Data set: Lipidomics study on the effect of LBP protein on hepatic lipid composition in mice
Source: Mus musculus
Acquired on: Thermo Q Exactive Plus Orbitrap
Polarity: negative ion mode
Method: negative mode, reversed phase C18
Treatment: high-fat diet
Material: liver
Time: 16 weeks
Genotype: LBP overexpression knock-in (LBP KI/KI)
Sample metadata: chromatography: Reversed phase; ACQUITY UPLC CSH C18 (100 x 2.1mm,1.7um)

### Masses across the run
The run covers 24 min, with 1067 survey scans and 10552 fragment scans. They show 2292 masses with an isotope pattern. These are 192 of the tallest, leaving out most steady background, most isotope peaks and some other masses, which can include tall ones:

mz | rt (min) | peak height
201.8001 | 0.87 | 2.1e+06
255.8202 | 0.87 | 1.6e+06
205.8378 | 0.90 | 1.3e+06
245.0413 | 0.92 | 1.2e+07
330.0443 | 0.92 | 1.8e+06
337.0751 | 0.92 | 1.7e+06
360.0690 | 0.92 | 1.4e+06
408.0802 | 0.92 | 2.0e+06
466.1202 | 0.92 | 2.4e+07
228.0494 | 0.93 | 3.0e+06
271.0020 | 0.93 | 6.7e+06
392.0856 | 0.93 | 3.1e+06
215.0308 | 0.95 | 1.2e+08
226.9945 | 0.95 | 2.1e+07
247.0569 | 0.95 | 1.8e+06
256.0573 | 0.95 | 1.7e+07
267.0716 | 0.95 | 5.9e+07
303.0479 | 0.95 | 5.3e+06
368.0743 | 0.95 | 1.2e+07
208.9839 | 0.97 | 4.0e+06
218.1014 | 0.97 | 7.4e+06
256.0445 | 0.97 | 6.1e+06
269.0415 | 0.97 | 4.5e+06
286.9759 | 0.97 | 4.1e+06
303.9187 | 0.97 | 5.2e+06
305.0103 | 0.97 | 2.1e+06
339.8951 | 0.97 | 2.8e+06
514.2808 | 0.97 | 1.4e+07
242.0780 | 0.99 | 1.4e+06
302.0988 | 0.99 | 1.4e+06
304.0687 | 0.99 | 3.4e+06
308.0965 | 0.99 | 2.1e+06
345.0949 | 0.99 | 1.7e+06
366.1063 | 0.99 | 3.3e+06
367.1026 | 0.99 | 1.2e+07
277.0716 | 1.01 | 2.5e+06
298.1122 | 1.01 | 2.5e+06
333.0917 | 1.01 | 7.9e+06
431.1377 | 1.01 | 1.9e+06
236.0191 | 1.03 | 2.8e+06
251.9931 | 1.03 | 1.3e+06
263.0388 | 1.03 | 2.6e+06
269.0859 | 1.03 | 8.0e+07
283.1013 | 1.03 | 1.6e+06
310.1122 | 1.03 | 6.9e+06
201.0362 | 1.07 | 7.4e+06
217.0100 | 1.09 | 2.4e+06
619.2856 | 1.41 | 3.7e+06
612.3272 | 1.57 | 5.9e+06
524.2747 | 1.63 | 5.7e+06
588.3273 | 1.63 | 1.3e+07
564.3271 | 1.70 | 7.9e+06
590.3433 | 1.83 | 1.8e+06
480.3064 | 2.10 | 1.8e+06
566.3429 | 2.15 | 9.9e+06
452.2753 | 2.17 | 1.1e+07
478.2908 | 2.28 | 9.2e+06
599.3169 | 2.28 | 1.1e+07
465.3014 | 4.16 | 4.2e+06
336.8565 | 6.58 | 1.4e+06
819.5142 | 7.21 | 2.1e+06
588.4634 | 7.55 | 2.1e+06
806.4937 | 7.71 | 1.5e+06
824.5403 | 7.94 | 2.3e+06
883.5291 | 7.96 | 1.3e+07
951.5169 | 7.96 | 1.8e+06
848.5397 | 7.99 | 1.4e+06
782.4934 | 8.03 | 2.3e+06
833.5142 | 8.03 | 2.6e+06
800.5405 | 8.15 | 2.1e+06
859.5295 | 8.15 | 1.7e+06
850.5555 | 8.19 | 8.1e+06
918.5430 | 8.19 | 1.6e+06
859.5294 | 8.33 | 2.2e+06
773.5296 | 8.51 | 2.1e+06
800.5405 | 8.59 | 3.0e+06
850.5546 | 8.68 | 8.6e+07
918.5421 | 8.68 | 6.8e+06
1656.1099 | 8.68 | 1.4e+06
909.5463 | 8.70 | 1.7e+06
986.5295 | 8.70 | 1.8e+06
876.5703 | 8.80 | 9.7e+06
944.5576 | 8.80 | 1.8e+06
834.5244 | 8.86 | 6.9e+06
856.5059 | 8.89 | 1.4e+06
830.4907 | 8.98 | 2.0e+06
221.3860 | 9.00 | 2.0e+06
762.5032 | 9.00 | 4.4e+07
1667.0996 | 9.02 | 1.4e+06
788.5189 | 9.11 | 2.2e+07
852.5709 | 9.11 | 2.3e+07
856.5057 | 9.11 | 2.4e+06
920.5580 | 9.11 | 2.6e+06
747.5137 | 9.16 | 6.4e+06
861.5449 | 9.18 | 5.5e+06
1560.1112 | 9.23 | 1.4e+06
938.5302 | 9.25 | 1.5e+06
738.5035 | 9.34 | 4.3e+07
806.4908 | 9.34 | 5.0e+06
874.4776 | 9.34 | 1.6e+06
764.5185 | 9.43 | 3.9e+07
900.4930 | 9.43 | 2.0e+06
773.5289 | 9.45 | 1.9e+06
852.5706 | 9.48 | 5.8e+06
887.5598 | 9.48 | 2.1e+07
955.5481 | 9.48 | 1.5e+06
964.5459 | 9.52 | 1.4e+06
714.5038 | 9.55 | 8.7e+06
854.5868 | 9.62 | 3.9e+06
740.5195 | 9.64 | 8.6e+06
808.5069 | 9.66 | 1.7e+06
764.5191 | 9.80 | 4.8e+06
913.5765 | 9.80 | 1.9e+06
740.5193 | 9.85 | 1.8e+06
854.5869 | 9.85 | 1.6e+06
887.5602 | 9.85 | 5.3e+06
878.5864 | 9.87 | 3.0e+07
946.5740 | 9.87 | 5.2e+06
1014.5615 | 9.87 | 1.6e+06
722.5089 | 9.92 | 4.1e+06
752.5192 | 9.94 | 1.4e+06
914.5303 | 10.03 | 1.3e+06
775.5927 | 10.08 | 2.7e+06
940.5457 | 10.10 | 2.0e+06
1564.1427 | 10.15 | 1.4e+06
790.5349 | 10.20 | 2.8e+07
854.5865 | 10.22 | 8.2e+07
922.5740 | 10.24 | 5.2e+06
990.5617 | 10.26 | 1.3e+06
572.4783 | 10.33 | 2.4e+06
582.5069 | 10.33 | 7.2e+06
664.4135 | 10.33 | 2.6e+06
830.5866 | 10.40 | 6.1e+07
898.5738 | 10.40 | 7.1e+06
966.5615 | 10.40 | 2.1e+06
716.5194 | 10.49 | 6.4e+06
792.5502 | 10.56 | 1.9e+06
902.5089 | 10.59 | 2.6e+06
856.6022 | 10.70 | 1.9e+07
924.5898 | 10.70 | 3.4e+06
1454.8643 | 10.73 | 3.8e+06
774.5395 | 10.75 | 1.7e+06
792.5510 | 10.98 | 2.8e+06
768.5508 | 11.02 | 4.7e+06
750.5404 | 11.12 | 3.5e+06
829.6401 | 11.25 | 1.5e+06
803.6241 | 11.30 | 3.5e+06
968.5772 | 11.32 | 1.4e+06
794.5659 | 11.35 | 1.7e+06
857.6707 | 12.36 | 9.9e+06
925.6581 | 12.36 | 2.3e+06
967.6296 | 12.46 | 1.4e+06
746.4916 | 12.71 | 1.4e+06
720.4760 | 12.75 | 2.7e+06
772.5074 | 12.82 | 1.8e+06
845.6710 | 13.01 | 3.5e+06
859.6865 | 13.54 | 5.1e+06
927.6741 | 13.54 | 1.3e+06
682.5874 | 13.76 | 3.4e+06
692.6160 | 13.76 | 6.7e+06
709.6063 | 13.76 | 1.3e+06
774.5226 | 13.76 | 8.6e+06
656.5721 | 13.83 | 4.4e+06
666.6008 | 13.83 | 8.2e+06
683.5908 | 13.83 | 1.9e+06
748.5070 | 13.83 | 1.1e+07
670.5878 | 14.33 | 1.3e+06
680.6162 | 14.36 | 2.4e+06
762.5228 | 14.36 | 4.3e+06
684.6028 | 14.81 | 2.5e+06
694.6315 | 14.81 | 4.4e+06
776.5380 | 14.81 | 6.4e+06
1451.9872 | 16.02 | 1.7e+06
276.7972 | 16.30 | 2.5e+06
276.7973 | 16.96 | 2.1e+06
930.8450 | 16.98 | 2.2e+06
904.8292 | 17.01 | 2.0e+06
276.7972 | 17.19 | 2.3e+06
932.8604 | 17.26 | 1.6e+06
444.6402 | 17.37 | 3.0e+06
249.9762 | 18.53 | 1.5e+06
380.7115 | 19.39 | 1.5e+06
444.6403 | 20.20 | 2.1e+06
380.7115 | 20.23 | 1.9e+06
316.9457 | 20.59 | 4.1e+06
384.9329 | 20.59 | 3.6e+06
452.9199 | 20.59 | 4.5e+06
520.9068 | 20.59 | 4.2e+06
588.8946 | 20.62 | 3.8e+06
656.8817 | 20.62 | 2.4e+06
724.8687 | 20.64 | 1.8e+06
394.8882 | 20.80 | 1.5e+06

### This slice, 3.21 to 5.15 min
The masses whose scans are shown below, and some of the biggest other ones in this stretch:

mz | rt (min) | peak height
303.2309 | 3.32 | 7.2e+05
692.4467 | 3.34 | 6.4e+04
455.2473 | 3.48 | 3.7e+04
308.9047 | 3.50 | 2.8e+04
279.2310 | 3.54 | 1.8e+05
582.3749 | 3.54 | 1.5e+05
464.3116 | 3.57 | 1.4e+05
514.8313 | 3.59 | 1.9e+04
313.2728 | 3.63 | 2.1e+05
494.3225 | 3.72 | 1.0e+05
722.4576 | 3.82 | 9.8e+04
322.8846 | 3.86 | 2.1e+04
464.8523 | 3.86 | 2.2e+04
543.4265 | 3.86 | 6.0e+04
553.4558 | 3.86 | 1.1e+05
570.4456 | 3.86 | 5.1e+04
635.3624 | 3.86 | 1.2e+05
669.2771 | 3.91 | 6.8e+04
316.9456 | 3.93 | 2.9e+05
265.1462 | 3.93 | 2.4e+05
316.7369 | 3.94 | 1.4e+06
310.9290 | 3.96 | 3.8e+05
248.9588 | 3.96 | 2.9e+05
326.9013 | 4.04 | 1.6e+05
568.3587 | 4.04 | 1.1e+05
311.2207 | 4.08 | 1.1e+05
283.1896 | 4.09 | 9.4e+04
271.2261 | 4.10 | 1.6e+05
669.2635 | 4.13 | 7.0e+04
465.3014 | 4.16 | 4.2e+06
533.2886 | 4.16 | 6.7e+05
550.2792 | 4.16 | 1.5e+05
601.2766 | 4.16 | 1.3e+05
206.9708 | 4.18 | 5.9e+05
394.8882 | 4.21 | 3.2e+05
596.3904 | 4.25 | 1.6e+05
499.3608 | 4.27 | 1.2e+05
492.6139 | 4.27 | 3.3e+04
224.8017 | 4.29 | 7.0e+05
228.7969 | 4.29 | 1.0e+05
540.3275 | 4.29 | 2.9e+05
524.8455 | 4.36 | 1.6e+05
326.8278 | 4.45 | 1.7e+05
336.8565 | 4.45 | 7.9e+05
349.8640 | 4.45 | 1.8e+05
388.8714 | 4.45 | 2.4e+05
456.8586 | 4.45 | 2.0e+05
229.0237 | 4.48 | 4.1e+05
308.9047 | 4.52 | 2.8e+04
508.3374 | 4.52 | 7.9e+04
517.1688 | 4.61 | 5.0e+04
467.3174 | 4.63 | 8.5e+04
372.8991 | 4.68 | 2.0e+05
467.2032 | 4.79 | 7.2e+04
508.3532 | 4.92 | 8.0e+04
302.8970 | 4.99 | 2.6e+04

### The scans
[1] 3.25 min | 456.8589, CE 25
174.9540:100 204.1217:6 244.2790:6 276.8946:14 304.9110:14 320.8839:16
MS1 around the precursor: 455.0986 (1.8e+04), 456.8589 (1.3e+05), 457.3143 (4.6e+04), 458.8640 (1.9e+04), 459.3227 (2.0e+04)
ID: Reads as inorganic or metal-containing ion.

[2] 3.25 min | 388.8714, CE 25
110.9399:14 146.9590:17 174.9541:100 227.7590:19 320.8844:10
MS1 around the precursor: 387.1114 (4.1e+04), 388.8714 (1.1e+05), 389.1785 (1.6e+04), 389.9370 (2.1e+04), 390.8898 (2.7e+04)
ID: Reads as inorganic or metal-containing ion.

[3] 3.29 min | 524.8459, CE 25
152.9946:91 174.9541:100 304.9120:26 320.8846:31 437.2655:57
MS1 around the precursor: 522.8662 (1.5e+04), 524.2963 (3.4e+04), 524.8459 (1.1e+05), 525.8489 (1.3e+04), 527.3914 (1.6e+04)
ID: Reads as inorganic or metal-containing ion. This scan alone may not settle the call.

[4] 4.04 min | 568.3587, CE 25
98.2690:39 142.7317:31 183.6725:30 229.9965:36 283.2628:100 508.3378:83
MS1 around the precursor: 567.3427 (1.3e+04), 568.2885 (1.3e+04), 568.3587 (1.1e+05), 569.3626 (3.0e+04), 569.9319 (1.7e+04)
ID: Probably LPC 18:0, C26H54NO7P, as [M+HCOO]-.
Assigned peaks:
229.9965 C8H7O6P-•
283.2628 C18H35O2-
508.3378 C25H51NO7P- (loss of C2H4O2)

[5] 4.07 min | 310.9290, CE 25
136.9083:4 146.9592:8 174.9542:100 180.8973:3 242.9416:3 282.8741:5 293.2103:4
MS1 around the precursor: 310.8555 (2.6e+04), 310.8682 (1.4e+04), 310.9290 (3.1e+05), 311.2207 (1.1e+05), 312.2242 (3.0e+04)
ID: Reads as inorganic or metal-containing ion.

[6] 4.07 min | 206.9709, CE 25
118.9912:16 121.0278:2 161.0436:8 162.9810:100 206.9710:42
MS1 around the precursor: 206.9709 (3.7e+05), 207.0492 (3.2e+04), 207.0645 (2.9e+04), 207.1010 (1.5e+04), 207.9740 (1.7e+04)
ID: Reads as inorganic or metal-containing ion. This scan alone may not settle the call.

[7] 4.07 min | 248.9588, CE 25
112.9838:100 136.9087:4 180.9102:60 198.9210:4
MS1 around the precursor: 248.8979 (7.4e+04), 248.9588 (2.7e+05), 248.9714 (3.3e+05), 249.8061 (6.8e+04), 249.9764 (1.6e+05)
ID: Reads as inorganic or metal-containing ion. The spectrum may be mixed.

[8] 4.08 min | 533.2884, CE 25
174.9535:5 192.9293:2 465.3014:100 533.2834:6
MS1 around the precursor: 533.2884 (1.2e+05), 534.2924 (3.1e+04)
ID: Likely formula C27H46O4S ([M-H+HCOONa]-, ion C28H46NaO6S-). Class: Steroids and steroid derivatives. This ion alone may not settle the call.
Assigned peaks:
465.3014 C27H45O4S- (loss of CHNaO2)
533.2834 C28H46NaO6S- (precursor)

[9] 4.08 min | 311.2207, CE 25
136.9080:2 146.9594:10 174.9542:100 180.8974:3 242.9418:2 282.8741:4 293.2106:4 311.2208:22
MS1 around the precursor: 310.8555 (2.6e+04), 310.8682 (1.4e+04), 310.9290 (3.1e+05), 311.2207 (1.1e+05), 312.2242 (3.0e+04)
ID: Tentative composition C18H31O4-. The call may need more than this one scan. Some main peaks are unassigned, so the spectrum may be mixed. The spectrum may be mixed.

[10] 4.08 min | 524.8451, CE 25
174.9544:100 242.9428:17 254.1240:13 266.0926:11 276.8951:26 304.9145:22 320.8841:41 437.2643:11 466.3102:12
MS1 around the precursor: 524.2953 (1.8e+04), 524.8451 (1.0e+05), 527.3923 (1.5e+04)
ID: Reads as inorganic or metal-containing ion.

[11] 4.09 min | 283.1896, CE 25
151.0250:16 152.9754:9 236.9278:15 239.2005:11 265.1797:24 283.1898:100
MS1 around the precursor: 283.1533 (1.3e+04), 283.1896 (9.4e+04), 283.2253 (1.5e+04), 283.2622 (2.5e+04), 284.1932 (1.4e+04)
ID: A weak lead: FA 16:2;O2, C16H28O4, [M-H]-.

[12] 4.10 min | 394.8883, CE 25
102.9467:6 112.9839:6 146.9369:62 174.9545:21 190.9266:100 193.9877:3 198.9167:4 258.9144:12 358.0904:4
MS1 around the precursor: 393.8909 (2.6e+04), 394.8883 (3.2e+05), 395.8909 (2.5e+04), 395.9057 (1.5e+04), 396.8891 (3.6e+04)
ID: Reads as inorganic or metal-containing ion.

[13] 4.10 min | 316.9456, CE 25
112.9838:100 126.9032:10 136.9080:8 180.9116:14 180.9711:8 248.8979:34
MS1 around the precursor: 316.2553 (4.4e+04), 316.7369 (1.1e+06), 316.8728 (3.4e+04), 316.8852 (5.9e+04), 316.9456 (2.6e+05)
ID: Reads as inorganic or metal-containing ion. The spectrum may be mixed.

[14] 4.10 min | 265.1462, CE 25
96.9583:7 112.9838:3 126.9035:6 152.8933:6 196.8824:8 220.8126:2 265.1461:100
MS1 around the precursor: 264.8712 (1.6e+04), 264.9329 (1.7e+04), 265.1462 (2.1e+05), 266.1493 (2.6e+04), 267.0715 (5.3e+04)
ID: Reads as inorganic or metal-containing ion.

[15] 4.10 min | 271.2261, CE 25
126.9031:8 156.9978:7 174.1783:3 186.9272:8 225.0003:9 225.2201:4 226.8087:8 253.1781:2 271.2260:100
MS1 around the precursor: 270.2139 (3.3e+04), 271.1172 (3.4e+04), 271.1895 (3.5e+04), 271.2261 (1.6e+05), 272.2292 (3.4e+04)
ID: Tentative composition C16H31O3-.

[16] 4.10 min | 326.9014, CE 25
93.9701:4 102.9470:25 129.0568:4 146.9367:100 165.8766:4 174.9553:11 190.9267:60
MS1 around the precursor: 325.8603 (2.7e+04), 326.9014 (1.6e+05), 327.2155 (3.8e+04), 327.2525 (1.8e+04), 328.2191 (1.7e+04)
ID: Reads as inorganic or metal-containing ion.

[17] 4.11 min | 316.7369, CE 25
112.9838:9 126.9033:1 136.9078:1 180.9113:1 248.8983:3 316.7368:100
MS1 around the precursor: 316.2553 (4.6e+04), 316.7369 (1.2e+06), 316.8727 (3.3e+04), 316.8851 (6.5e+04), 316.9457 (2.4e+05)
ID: Reads as inorganic or metal-containing ion.

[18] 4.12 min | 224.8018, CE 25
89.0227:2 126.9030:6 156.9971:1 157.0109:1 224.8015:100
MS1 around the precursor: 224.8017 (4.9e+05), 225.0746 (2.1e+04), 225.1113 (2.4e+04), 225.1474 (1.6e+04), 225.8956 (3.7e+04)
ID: Reads as inorganic or metal-containing ion. This scan alone may not settle the call.

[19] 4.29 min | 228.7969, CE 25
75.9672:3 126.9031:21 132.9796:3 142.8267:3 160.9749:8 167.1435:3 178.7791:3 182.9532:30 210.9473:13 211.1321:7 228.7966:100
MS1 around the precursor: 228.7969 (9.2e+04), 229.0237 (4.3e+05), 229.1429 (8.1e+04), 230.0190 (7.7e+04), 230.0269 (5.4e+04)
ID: Reads as inorganic or metal-containing ion. The spectrum may be mixed.

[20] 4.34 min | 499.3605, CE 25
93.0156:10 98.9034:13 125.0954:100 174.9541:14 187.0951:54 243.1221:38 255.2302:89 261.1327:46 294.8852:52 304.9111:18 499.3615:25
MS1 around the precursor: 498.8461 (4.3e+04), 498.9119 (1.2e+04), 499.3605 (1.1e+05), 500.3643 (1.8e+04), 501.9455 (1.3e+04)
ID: The ion is C28H51O7-. Class: Glycerolipids.
Assigned peaks:
125.0954 C8H13O-
243.1221 C12H19O5-
255.2302 C16H31O2-
261.1327 C12H21O6-
499.3615 C28H51O7- (precursor)

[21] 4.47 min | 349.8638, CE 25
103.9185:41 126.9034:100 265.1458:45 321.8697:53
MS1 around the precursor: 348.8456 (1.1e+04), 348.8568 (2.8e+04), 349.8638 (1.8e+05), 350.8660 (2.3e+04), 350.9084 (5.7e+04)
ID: Reads as inorganic or metal-containing ion.

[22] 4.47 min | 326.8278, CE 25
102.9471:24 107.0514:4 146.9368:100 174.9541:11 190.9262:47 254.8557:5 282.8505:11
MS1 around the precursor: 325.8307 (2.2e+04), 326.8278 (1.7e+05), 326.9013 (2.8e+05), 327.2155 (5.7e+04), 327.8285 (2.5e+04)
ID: Reads as inorganic or metal-containing ion. The spectrum may be mixed.

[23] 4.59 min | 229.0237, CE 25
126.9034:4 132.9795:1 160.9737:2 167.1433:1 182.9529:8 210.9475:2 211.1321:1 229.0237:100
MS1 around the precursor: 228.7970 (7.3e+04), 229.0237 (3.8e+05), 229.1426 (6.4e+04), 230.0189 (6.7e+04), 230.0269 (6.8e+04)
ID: Reads as inorganic or metal-containing ion.

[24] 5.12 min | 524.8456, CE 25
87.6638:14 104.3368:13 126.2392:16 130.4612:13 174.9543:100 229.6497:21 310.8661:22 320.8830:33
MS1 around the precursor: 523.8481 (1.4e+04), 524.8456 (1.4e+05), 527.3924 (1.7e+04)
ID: Reads as inorganic or metal-containing ion.

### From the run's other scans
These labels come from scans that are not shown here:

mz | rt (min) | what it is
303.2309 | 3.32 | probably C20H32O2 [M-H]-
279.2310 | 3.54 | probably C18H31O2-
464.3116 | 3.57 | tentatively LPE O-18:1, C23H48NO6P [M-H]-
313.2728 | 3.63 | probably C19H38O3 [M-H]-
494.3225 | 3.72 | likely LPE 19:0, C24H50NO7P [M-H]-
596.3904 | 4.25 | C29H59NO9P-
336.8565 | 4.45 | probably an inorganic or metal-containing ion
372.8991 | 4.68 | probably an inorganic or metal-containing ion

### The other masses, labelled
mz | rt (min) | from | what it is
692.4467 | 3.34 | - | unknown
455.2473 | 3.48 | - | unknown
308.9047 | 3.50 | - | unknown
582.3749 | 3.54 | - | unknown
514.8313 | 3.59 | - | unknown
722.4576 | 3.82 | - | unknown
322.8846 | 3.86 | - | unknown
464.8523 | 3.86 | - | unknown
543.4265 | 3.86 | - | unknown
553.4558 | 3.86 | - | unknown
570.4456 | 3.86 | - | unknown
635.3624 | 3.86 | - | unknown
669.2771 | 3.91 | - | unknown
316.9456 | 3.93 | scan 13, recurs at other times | probably an inorganic or metal-containing ion (perhaps background, or a peak's tail)
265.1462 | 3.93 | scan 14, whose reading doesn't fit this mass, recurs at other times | unknown (perhaps background, or a peak's tail)
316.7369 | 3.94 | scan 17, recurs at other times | probably an inorganic or metal-containing ion (perhaps background, or a peak's tail)
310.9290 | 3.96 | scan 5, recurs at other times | probably an inorganic or metal-containing ion (perhaps background, or a peak's tail)
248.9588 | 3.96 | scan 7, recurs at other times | probably an inorganic or metal-containing ion (perhaps background, or a peak's tail)
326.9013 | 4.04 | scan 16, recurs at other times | probably an inorganic or metal-containing ion (perhaps background, or a peak's tail)
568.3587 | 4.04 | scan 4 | likely LPC 18:0, C26H54NO7P [M+HCOO]-
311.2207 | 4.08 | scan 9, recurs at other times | tentatively C18H31O4- (the spectrum may be mixed) (perhaps background, or a peak's tail)
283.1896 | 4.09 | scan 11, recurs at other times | tentatively FA 16:2;O2, C16H28O4 [M-H]- (perhaps background, or a peak's tail)
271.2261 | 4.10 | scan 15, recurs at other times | tentatively C16H31O3- (perhaps background, or a peak's tail)
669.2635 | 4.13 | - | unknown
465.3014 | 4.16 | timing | probably [M-H]- of the molecule that gives 533.2886 (C27H46O4S)
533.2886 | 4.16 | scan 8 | probably C27H46O4S [M-H+HCOONa]-
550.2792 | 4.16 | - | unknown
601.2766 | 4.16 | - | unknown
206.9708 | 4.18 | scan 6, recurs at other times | probably an inorganic or metal-containing ion (perhaps background, or a peak's tail)
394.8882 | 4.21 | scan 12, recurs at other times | probably an inorganic or metal-containing ion (perhaps background, or a peak's tail)
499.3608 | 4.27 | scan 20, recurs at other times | C28H51O7- (perhaps background, or a peak's tail)
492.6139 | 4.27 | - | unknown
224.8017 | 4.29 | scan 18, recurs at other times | probably an inorganic or metal-containing ion (perhaps background, or a peak's tail)
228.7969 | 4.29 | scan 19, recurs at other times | probably an inorganic or metal-containing ion (perhaps background, or a peak's tail)
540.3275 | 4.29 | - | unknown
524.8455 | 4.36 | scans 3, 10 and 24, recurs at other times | probably an inorganic or metal-containing ion (perhaps background, or a peak's tail)
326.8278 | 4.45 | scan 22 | probably an inorganic or metal-containing ion
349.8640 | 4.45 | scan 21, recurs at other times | probably an inorganic or metal-containing ion (perhaps background, or a peak's tail)
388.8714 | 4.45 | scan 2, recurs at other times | probably an inorganic or metal-containing ion (perhaps background, or a peak's tail)
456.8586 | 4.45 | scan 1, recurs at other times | probably an inorganic or metal-containing ion (perhaps background, or a peak's tail)
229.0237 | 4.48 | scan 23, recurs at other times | probably an inorganic or metal-containing ion (perhaps background, or a peak's tail)
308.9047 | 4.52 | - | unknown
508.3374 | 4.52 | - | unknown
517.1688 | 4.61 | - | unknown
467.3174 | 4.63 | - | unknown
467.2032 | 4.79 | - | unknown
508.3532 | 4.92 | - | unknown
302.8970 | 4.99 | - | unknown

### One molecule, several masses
- At 4.16 min, 2 masses probably come from one molecule, C27H46O4S: 533.2886 [M-H+HCOONa]- and 465.3014 [M-H]-.